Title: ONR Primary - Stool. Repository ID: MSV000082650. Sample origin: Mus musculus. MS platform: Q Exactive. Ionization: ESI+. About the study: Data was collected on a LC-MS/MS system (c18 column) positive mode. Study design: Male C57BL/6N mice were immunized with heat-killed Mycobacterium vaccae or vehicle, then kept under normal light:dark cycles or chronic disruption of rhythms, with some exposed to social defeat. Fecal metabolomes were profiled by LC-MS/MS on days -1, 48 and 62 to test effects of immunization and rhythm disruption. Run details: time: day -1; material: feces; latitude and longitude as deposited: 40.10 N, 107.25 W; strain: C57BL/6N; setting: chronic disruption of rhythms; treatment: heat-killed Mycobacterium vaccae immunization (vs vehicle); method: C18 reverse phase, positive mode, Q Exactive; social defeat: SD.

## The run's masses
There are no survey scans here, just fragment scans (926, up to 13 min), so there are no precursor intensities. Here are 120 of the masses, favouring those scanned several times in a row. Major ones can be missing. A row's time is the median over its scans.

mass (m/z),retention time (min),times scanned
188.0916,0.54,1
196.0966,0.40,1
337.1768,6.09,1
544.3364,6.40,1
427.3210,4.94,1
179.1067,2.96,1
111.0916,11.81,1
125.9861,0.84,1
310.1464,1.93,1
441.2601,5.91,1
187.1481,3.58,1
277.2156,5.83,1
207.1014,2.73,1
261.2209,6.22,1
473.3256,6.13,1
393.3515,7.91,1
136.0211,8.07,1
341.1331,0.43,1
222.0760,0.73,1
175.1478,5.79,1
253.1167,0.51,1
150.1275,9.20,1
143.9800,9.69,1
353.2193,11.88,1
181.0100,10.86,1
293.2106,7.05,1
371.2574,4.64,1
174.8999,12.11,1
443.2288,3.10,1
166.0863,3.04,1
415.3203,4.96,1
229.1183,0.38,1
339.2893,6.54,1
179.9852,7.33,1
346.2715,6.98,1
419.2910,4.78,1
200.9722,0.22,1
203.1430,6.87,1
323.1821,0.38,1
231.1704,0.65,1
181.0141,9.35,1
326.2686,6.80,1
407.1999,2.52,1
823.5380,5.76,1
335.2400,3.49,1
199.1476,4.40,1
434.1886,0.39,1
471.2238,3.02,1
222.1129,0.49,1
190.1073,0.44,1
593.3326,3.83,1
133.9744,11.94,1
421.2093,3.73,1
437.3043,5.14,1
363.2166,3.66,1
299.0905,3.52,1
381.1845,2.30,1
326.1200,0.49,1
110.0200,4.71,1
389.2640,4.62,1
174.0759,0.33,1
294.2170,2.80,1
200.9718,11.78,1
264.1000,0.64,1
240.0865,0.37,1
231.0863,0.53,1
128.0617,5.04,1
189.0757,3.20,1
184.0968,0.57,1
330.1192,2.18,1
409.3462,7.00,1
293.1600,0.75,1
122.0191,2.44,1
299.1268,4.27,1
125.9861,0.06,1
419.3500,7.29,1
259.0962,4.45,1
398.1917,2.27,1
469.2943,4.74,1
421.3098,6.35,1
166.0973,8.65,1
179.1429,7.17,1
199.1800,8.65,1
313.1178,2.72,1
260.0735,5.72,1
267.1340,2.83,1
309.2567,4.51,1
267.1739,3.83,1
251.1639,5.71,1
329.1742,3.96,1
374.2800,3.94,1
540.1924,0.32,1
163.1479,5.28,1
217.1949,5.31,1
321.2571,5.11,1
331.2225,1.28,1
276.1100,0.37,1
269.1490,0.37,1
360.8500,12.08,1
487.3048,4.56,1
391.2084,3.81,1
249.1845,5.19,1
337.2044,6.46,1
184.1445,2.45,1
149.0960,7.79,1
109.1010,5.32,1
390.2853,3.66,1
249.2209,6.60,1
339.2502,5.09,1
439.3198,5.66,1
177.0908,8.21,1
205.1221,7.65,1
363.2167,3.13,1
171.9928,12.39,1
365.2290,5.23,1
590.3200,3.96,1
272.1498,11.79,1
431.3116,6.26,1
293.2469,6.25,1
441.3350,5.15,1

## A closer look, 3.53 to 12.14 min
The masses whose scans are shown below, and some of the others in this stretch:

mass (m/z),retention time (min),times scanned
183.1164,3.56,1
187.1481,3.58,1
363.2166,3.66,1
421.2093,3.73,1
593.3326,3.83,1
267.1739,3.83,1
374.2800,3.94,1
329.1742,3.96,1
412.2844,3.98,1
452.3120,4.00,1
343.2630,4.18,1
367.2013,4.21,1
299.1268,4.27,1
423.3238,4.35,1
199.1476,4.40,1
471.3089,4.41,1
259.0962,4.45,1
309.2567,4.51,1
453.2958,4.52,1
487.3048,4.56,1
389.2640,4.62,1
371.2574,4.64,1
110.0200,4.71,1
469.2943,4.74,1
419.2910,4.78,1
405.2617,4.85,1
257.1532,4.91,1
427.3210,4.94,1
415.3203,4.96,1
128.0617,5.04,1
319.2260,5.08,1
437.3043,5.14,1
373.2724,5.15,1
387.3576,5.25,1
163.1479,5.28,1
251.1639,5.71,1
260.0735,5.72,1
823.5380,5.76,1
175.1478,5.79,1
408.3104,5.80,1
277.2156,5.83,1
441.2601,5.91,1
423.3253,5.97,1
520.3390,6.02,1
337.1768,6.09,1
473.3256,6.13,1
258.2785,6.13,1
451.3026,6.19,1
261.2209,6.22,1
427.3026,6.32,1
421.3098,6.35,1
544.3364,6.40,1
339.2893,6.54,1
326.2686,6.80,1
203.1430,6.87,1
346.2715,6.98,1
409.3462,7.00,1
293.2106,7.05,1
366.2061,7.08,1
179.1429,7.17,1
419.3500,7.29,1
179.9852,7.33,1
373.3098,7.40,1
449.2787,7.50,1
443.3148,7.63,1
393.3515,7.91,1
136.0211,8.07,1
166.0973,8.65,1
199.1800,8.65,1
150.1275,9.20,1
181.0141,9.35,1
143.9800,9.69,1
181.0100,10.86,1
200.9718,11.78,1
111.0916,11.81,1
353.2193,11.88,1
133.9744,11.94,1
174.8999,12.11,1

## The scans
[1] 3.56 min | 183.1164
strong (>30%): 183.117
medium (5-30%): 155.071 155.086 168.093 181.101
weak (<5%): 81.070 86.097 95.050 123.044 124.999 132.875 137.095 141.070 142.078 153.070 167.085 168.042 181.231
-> Ion formula C14H15+; adduct and structure open. Estimated probability 0.98.
Annotated peaks:
- 81.070 C6H9+ loss of C8H6
- 141.070 C11H9+ loss of C3H6
- 153.070 C12H9+ loss of C2H6
- 155.086 C12H11+ loss of C2H4
- 167.085 C13H11+ loss of CH4
- 168.093 C13H12+•
- 183.117 precursor

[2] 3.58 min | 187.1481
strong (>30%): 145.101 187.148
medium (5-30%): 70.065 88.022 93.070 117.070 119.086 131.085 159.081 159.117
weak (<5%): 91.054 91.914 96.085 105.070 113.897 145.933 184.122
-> Mass differences fit C2H4 to 159.117, C3H6 to 145.101, C4H8 to 131.085, C5H8 to 119.086. Fragments with one fitting formula: 159.117 C12H15+, 145.101 C11H13+, 131.085 C10H11+, 119.086 C9H11+, 117.070 C9H9+, 105.070 C8H9+, 93.070 C7H9+, 91.054 C7H7+. Formula: undetermined. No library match.

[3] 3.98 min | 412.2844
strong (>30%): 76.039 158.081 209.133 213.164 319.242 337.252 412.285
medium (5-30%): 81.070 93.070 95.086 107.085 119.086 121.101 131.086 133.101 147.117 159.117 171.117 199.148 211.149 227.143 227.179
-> Ion formula C26H38NO3+; adduct and structure open. Estimated probability 0.99. Class: Steroids and steroid derivatives.
Annotated peaks:
- 76.039 C2H6NO2+
- 81.070 C6H9+
- 93.070 C7H9+
- 95.086 C7H11+
- 107.085 C8H11+
- 119.086 C9H11+
- 121.101 C9H13+
- 131.086 C10H11+
- 133.101 C10H13+
- 147.117 C11H15+
- 158.081 C7H12NO3+
- 159.117 C12H15+
- 171.117 C13H15+
- 199.148 C15H19+
- 209.133 C16H17+
- 211.149 C16H19+
- 213.164 C16H21+ loss of C10H17NO3
- 227.143 C16H19O+ loss of C10H19NO2
- 227.179 C17H23+ loss of C9H15NO3
- 319.242 C24H31+ loss of C2H7NO3
- 337.252 C24H33O+ loss of C2H5NO2
- 412.285 precursor

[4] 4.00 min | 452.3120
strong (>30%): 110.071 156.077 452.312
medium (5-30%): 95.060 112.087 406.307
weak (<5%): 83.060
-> C24H42N3O5+; most likely C24H41N3O5 as [M+H]+. No structure assigned. Estimated probability 0.91. Class: Carboxylic acids and derivatives.
Annotated peaks:
- 83.060 C4H7N2+
- 95.060 C5H7N2+
- 110.071 C5H8N3+
- 112.087 C5H10N3+
- 156.077 C6H10N3O2+
- 406.307 C23H40N3O3+ loss of CH2O2
- 452.312 precursor
Ranked candidates for C24H41N3O5 [M+H]+:
- O=C(O)CCCCCCCCCCCCCCCCC(=O)NC(Cc1cnc[nH]1)C(=O)O (in silico): 0.09
- O=C(CCCCCCCC1OC1CCCCCCCCO)NC(Cc1cnc[nH]1)C(=O)O (in silico): 0.05
- something else: 0.86

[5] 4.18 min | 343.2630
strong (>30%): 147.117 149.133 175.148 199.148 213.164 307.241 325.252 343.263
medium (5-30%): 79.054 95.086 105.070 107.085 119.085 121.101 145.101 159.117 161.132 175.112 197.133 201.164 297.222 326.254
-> Ion formula C23H35O2+; adduct and structure open. Estimated probability 1.00.
Annotated peaks:
- 79.054 C6H7+
- 95.086 C7H11+
- 105.070 C8H9+
- 107.085 C8H11+
- 119.085 C9H11+
- 121.101 C9H13+
- 145.101 C11H13+ loss of C12H22O2
- 147.117 C11H15+ loss of C12H20O2
- 149.133 C11H17+ loss of C12H18O2
- 159.117 C12H15+ loss of C11H20O2
- 161.132 C12H17+ loss of C11H18O2
- 175.112 C12H15O+ loss of C11H20O
- 175.148 C13H19+ loss of C10H16O2
- 197.133 C15H17+ loss of C8H18O2
- 199.148 C15H19+ loss of C8H16O2
- 201.164 C15H21+ loss of C8H14O2
- 213.164 C16H21+ loss of C7H14O2
- 297.222 C21H29O+ loss of C2H6O
- 307.241 C23H31+ loss of 2 H2O
- 325.252 C23H33O+ loss of H2O
- 343.263 precursor
Ranked candidates for C23H34O2 [M+H]+:
- CC12CCC(O)CC1CCC1C2CCC23CC4CC4C(=O)C2CCC13: 0.23
- CC12CCC(O)CC1=CCC1C2CCC2(C)C1CC1CCCC(=O)C12: 0.07
- C#CC1(O)CCC2(C)C(CCC3C2CCC2(C)C(C(C)=O)CCC32)C1: 0.04
- something else: 0.66

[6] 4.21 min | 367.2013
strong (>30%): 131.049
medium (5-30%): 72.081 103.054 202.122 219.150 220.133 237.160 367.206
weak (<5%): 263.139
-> C22H27N2O3+; most likely C22H26N2O3 as [M+H]+. No structure assigned. Estimated probability 0.89.
Annotated peaks:
- 72.081 C4H10N+
- 103.054 C8H7+
- 131.049 C9H7O+
- 202.122 C13H16NO+ loss of C9H11NO2
- 219.150 C13H19N2O+ loss of C9H8O2
- 220.133 C13H18NO2+ loss of C9H9NO
- 237.160 C13H21N2O2+ loss of C9H6O
- 263.139 C14H19N2O3+ loss of C8H8
- 367.206 precursor
Ranked candidates for C22H26N2O3 [M+H]+:
- O=C(C=Cc1ccccc1)NCCCCNC(=O)CCc1ccc(O)cc1 (in silico): 0.13
- O=C(C=Cc1ccccc1)NCCCCNC(=O)C(O)Cc1ccccc1 (in silico): 0.05
- something else: 0.82

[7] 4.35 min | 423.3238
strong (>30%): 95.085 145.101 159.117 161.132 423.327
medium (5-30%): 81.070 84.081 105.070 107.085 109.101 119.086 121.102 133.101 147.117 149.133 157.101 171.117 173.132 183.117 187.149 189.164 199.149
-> Fragments with one fitting formula: 173.132 C13H17+, 171.117 C13H15+, 161.132 C12H17+, 159.117 C12H15+, 157.101 C12H13+, 149.133 C11H17+, 147.117 C11H15+, 145.101 C11H13+, 133.101 C10H13+, 121.102 C9H13+, 119.086 C9H11+, 109.101 C8H13+, 107.085 C8H11+, 105.070 C8H9+, 95.085 C7H11+, 84.081 C5H10N+, 81.070 C6H9+. Possible markers: 84.081 (lysine or pipecolate immonium). Formula: undetermined. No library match.

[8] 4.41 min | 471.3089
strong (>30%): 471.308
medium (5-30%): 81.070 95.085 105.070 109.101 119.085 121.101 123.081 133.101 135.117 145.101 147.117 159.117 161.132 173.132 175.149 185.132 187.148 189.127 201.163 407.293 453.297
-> Ion formula C29H43O5+; adduct and structure open. Estimated probability 0.94.
Annotated peaks:
- 81.070 C6H9+
- 95.085 C7H11+
- 105.070 C8H9+
- 109.101 C8H13+
- 119.085 C9H11+
- 121.101 C9H13+
- 123.081 C8H11O+
- 133.101 C10H13+
- 135.117 C10H15+
- 145.101 C11H13+
- 147.117 C11H15+
- 159.117 C12H15+
- 161.132 C12H17+
- 173.132 C13H17+
- 175.149 C13H19+
- 185.132 C14H17+
- 187.148 C14H19+
- 189.127 C13H17O+
- 201.163 C15H21+
- 407.293 C28H39O2+ loss of CH2O2 + H2O
- 471.308 precursor

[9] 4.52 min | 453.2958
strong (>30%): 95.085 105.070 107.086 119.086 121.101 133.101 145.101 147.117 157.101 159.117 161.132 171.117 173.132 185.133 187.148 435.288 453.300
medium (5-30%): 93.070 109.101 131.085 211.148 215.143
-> Ion formula probably C27H42NaO4+. Another ion of the same compound would help confirm this. Estimated probability 0.60.
Annotated peaks:
- 93.070 C7H9+
- 95.085 C7H11+
- 105.070 C8H9+
- 107.086 C8H11+
- 109.101 C8H13+
- 119.086 C9H11+
- 121.101 C9H13+
- 131.085 C10H11+
- 133.101 C10H13+
- 145.101 C11H13+
- 147.117 C11H15+
- 157.101 C12H13+
- 159.117 C12H15+
- 161.132 C12H17+
- 171.117 C13H15+
- 173.132 C13H17+
- 185.133 C14H17+
- 187.148 C14H19+
- 211.148 C16H19+
- 215.143 C15H19O+
- 435.288 C27H40NaO3+ loss of H2O
- 453.300 precursor

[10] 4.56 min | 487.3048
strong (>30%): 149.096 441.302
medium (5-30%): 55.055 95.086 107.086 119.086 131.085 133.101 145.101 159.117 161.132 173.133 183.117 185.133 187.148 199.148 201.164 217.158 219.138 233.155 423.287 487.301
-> Ion formula C29H43O6+; adduct and structure open. Estimated probability 1.00.
Annotated peaks:
- 55.055 C4H7+
- 95.086 C7H11+
- 107.086 C8H11+
- 119.086 C9H11+
- 131.085 C10H11+
- 133.101 C10H13+
- 145.101 C11H13+
- 149.096 C10H13O+
- 159.117 C12H15+
- 161.132 C12H17+
- 173.133 C13H17+
- 183.117 C14H15+
- 185.133 C14H17+
- 187.148 C14H19+
- 199.148 C15H19+
- 201.164 C15H21+
- 217.158 C15H21O+
- 219.138 C14H19O2+
- 487.301 precursor

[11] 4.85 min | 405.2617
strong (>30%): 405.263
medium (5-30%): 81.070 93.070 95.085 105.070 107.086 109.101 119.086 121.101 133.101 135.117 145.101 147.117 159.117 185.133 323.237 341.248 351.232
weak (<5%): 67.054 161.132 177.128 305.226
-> Ion formula C24H37O5+; adduct and structure open. Estimated probability 0.99. Class: Steroids and steroid derivatives.
Annotated peaks:
- 67.054 C5H7+
- 81.070 C6H9+
- 93.070 C7H9+
- 95.085 C7H11+
- 105.070 C8H9+
- 107.086 C8H11+
- 109.101 C8H13+
- 119.086 C9H11+
- 121.101 C9H13+
- 133.101 C10H13+
- 135.117 C10H15+
- 145.101 C11H13+
- 147.117 C11H15+
- 159.117 C12H15+
- 161.132 C12H17+
- 177.128 C12H17O+
- 185.133 C14H17+
- 305.226 C23H29+
- 323.237 C23H31O+
- 341.248 C23H33O2+ loss of CH2O2 + H2O
- 351.232 C24H31O2+ loss of 3 H2O
- 405.263 precursor

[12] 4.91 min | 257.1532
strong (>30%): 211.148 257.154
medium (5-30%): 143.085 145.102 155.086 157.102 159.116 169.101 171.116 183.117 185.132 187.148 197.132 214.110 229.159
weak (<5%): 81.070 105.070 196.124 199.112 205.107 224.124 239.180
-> Ion formula C17H21O2+; adduct and structure open. Estimated probability 0.99.
Annotated peaks:
- 81.070 C6H9+ loss of C11H12O2
- 105.070 C8H9+ loss of C9H12O2
- 143.085 C11H11+ loss of C6H10O2
- 145.102 C11H13+ loss of C6H8O2
- 155.086 C12H11+ loss of C5H10O2
- 157.102 C12H13+ loss of C5H8O2
- 159.116 C12H15+ loss of C5H6O2
- 169.101 C13H13+ loss of C4H8O2
- 171.116 C13H15+ loss of C4H6O2
- 183.117 C14H15+ loss of C3H6O2
- 185.132 C14H17+ loss of C3H4O2
- 187.148 C14H19+ loss of C3H2O2
- 197.132 C15H17+ loss of C2H4O2
- 199.112 C14H15O+ loss of C3H6O
- 211.148 C16H19+ loss of CH2O2
- 229.159 C16H21O+ loss of CO
- 257.154 precursor

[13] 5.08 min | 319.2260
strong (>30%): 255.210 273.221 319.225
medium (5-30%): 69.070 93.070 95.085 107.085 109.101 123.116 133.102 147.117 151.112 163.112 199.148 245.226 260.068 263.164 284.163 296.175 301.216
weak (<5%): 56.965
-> C20H31O3+; most likely C20H30O3 as [M+H]+. No structure assigned. Estimated probability 0.77. Class: Prenol lipids.
Annotated peaks:
- 69.070 C5H9+
- 93.070 C7H9+
- 95.085 C7H11+
- 107.085 C8H11+
- 109.101 C8H13+
- 123.116 C9H15+ loss of C11H16O3
- 133.102 C10H13+ loss of C10H18O3
- 147.117 C11H15+ loss of C9H16O3
- 151.112 C10H15O+ loss of C10H16O2
- 163.112 C11H15O+ loss of C9H16O2
- 199.148 C15H19+ loss of C5H12O3
- 245.226 C18H29+ loss of C2H2O3
- 255.210 C19H27+ loss of CH2O2 + H2O
- 263.164 C16H23O3+ loss of C4H8
- 273.221 C19H29O+ loss of CH2O2
- 301.216 C20H29O2+ loss of H2O
- 319.225 precursor
Ranked candidates:
- Isosteviol, CC12CCC3C(CCC4C(C)(C(=O)O)CCCC34C)(CC1=O)C2 as [M+H]+: 0.12
- Steviol, C=C1CC23CCC4C(C)(C(=O)O)CCCC4(C)C2CCC1(O)C3 as [M+H]+: 0.09
- C=C1CCC2C(C)(C(=O)O)CCCC2(C)C1CCC(=CCO)CO as [M+H-H2O]+: 0.07
- CC(C)C1=CC2(O)CCC3C(C)(C)CCCC34C(=O)OC24CC1 as [M+H]+: 0.05
- something else: 0.67

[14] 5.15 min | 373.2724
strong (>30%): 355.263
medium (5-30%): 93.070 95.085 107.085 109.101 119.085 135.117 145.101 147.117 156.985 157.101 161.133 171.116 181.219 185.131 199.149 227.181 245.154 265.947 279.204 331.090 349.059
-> Ion formula probably C24H37O3+. Estimated probability 0.81.
Annotated peaks:
- 93.070 C7H9+
- 95.085 C7H11+
- 107.085 C8H11+
- 109.101 C8H13+
- 119.085 C9H11+
- 135.117 C10H15+
- 145.101 C11H13+
- 147.117 C11H15+
- 157.101 C12H13+
- 161.133 C12H17+
- 185.131 C14H17+ loss of C10H20O3
- 199.149 C15H19+ loss of C9H18O3
- 245.154 C16H21O2+ loss of C8H16O
- 355.263 C24H35O2+ loss of H2O

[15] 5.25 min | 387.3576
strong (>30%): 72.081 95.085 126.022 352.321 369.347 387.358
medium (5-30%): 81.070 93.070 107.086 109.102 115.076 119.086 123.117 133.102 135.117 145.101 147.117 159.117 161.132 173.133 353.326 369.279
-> C22H47N2O3+; most likely C22H46N2O3 as [M+H]+. No structure assigned. Estimated probability 0.89.
Annotated peaks:
- 72.081 C4H10N+
- 81.070 C6H9+
- 93.070 C7H9+
- 95.085 C7H11+
- 107.086 C8H11+
- 109.102 C8H13+
- 115.076 C6H11O2+
- 119.086 C9H11+
- 123.117 C9H15+
- 133.102 C10H13+
- 135.117 C10H15+
- 145.101 C11H13+
- 147.117 C11H15+
- 159.117 C12H15+
- 161.132 C12H17+
- 173.133 C13H17+
- 352.321 C22H42NO2+ loss of H2O + NH3
- 369.347 C22H45N2O2+ loss of H2O
- 387.358 precursor

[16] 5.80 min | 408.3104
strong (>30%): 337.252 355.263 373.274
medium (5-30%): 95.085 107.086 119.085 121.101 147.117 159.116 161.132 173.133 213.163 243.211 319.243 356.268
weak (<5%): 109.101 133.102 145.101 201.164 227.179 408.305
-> Ion formula C24H42NO4+; adduct and structure open. Estimated probability 1.00. Class: Steroids and steroid derivatives.
Annotated peaks:
- 95.085 C7H11+
- 107.086 C8H11+
- 109.101 C8H13+
- 119.085 C9H11+
- 121.101 C9H13+
- 133.102 C10H13+
- 145.101 C11H13+
- 147.117 C11H15+
- 159.116 C12H15+
- 161.132 C12H17+
- 173.133 C13H17+
- 201.164 C15H21+
- 213.163 C16H21+
- 243.211 C18H27+ loss of C6H15NO4
- 319.243 C24H31+
- 337.252 C24H33O+
- 355.263 C24H35O2+ loss of 2 H2O + NH3
- 373.274 C24H37O3+ loss of H2O + NH3

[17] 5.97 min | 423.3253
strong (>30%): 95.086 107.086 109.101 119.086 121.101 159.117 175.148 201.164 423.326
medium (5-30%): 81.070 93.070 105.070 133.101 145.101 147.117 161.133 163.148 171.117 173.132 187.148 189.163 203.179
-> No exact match. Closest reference: Ursolic acid, CC1CCC2(C(=O)O)CCC3(C)C(=CCC4C5(C)CCC(O)C(C)(C)C5CCC43C)C2C1C ([M+H-H2O]+ 439.3571), shifted by -16.0313 (-CH4). (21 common, 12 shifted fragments) That gives C29H43O2+. The link is tentative.
Annotated peaks:
- 81.070 C6H9+
- 93.070 C7H9+
- 95.086 C7H11+
- 105.070 C8H9+
- 107.086 C8H11+
- 109.101 C8H13+
- 119.086 C9H11+
- 121.101 C9H13+
- 133.101 C10H13+
- 145.101 C11H13+
- 147.117 C11H15+
- 159.117 C12H15+
- 161.133 C12H17+
- 163.148 C12H19+
- 171.117 C13H15+
- 173.132 C13H17+
- 175.148 C13H19+
- 187.148 C14H19+
- 189.163 C14H21+
- 201.164 C15H21+
- 203.179 C15H23+
- 423.326 precursor

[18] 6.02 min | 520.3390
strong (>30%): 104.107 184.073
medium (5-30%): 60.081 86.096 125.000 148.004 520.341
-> Lipid: LPC 18:2 (C26H50NO7P, [M+H]+). Double-bond position and branching are not determined.
Annotated peaks:
- 60.081 C3H10N+
- 86.096 C5H12N+
- 104.107 C5H14NO+
- 125.000 C2H6O4P+
- 184.073 C5H15NO4P+
- 520.341 precursor

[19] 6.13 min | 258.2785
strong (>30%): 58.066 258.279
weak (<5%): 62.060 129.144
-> Ion formula C16H36NO+; adduct and structure open. Estimated probability 0.99.
Annotated peaks:
- 58.066 C3H8N+
- 62.060 C2H8NO+ loss of C14H28
- 258.279 precursor

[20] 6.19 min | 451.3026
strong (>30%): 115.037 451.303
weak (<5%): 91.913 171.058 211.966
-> Ion formula C24H44NaO6+; adduct and structure open. Estimated probability 0.92.
Annotated peaks:
- 115.037 C3H8NaO3+
- 451.303 precursor

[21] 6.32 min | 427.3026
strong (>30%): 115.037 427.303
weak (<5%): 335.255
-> C22H44NaO6+; most likely C22H44O6 as [M+Na]+. No structure assigned. Estimated probability 0.98.
Annotated peaks:
- 115.037 C3H8NaO3+
- 335.255 C19H36NaO3+ loss of C3H8O3
- 427.303 precursor

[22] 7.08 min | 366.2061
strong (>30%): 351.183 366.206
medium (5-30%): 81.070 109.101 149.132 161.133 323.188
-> Ion formula C23H28NO3+; adduct and structure open. Estimated probability 0.93.
Annotated peaks:
- 81.070 C6H9+
- 109.101 C8H13+
- 149.132 C11H17+
- 161.133 C12H17+
- 323.188 C21H25NO2+•
- 351.183 C22H25NO3+•
- 366.206 precursor

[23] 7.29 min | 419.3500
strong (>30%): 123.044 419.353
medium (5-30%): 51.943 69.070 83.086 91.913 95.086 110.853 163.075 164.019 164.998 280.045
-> Ion formula probably C27H47O3+. Estimated probability 0.56.
Annotated peaks:
- 69.070 C5H9+
- 83.086 C6H11+
- 95.086 C7H11+
- 123.044 C7H7O2+
- 163.075 C10H11O2+
- 419.353 precursor

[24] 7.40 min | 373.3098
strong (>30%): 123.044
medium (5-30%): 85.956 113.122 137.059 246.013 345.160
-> Ion formula probably C25H41O2+. Estimated probability 0.71.
Annotated peaks:
- 123.044 C7H7O2+
- 137.059 C8H9O2+
Ranked candidates for C25H40O2 [M+H]+:
- 5-(10,13-Nonadecadienyl)-1,3-benzenediol, CCCCCC=CCC=CCCCCCCCCCc1cc(O)cc(O)c1: 0.09
- 5-((8Z,11Z)-nonadeca-8,11-dien-1-yl)resorcinol, CCCCCCCC=CCC=CCCCCCCCc1cc(O)cc(O)c1: 0.04
- something else: 0.87

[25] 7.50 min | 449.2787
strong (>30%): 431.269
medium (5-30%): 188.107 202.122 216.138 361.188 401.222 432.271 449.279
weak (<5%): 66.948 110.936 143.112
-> Ion formula C28H37N2O3+; adduct and structure open. Estimated probability 1.00.
Annotated peaks:
- 188.107 C12H14NO+
- 202.122 C13H16NO+
- 216.138 C14H18NO+
- 401.222 C26H29N2O2+
- 431.269 C28H35N2O2+ loss of H2O
- 449.279 precursor

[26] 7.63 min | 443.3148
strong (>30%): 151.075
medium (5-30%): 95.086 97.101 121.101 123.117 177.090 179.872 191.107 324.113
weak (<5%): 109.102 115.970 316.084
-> C28H43O4+; most likely C28H42O4 as [M+H]+. No structure assigned. Estimated probability 0.90. Class: Prenol lipids.
Annotated peaks:
- 95.086 C7H11+
- 97.101 C7H13+
- 109.102 C8H13+
- 121.101 C9H13+
- 123.117 C9H15+
- 151.075 C9H11O2+
- 177.090 C11H13O2+
- 191.107 C12H15O2+
Ranked candidates for C28H42O4 [M+H]+:
- CC(=CCCC1(C)CCc2c(C)c(O)cc(C)c2O1)CCC=C(C)CCCC(C)C(=O)O: 0.14
- CC(=CCCC1(C)CCc2cc(O)c(C)c(C)c2O1)CCC=C(C)CCCC(C)C(=O)O (in silico): 0.10
- COC(=O)C(C)CCCC(C)=CCCC(C)=CCCC1(C)CCc2cc(O)cc(C)c2O1: 0.08
- COc1cc(C)c2c(c1)CCC(C)(CCC=C(C)CCC=C(C)CCCC(C)C(=O)O)O2: 0.07
- something else: 0.61

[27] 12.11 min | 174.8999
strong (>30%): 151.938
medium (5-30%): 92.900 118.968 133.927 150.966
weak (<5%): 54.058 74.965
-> Reads as inorganic or metal-containing ion. Estimated probability 0.80.

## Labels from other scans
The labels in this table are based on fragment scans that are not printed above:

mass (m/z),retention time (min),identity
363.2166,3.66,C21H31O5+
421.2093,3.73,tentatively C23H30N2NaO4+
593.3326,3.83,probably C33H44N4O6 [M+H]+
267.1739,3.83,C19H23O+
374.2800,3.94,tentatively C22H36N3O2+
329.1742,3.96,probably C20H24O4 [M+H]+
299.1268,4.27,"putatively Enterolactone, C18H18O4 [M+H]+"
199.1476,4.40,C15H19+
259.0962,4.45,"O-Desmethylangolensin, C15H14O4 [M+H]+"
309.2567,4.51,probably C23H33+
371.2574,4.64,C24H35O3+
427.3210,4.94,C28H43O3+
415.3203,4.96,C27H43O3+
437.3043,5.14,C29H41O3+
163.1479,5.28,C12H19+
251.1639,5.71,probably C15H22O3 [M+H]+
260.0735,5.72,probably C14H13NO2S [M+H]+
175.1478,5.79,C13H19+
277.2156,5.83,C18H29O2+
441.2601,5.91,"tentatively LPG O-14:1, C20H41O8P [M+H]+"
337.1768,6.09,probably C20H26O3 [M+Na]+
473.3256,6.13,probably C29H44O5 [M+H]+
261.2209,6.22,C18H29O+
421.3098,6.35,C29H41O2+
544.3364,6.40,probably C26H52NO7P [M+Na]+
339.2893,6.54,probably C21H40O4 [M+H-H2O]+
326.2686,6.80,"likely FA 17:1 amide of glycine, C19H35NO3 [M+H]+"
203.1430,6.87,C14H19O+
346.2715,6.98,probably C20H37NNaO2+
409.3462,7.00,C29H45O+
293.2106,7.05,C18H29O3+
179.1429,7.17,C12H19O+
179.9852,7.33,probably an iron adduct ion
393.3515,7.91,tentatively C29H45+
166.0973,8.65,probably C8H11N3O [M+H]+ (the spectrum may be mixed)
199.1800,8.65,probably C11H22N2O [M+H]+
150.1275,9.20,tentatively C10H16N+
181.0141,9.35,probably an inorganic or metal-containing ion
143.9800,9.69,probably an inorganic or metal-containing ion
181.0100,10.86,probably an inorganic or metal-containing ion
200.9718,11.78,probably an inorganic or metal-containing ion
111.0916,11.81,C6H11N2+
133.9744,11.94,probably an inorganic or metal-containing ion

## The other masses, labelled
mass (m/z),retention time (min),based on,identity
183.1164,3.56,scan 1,C14H15+
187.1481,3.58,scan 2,no label
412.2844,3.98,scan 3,C26H38NO3+
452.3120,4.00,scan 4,probably C24H41N3O5 [M+H]+
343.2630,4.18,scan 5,C23H35O2+
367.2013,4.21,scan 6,probably C22H26N2O3 [M+H]+
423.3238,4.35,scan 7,no label
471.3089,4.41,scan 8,C29H43O5+
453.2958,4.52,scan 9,tentatively C27H42NaO4+
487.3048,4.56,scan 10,C29H43O6+
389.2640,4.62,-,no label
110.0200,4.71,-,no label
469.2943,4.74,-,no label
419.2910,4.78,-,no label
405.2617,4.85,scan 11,C24H37O5+
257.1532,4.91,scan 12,C17H21O2+
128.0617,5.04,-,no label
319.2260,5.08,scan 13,probably C20H30O3 [M+H]+
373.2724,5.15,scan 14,tentatively C24H37O3+
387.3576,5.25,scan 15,probably C22H46N2O3 [M+H]+
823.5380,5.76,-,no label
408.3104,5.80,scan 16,C24H42NO4+
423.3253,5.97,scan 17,C29H43O2+
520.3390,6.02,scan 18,"LPC 18:2, C26H50NO7P [M+H]+"
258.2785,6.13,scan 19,C16H36NO+
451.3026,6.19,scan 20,C24H44NaO6+
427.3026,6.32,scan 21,probably C22H44O6 [M+Na]+
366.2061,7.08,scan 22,C23H28NO3+
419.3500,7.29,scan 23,tentatively C27H47O3+
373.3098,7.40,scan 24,tentatively C25H41O2+
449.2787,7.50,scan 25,C28H37N2O3+
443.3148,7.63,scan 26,probably C28H42O4 [M+H]+
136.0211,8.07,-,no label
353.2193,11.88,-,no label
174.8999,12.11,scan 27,probably an inorganic or metal-containing ion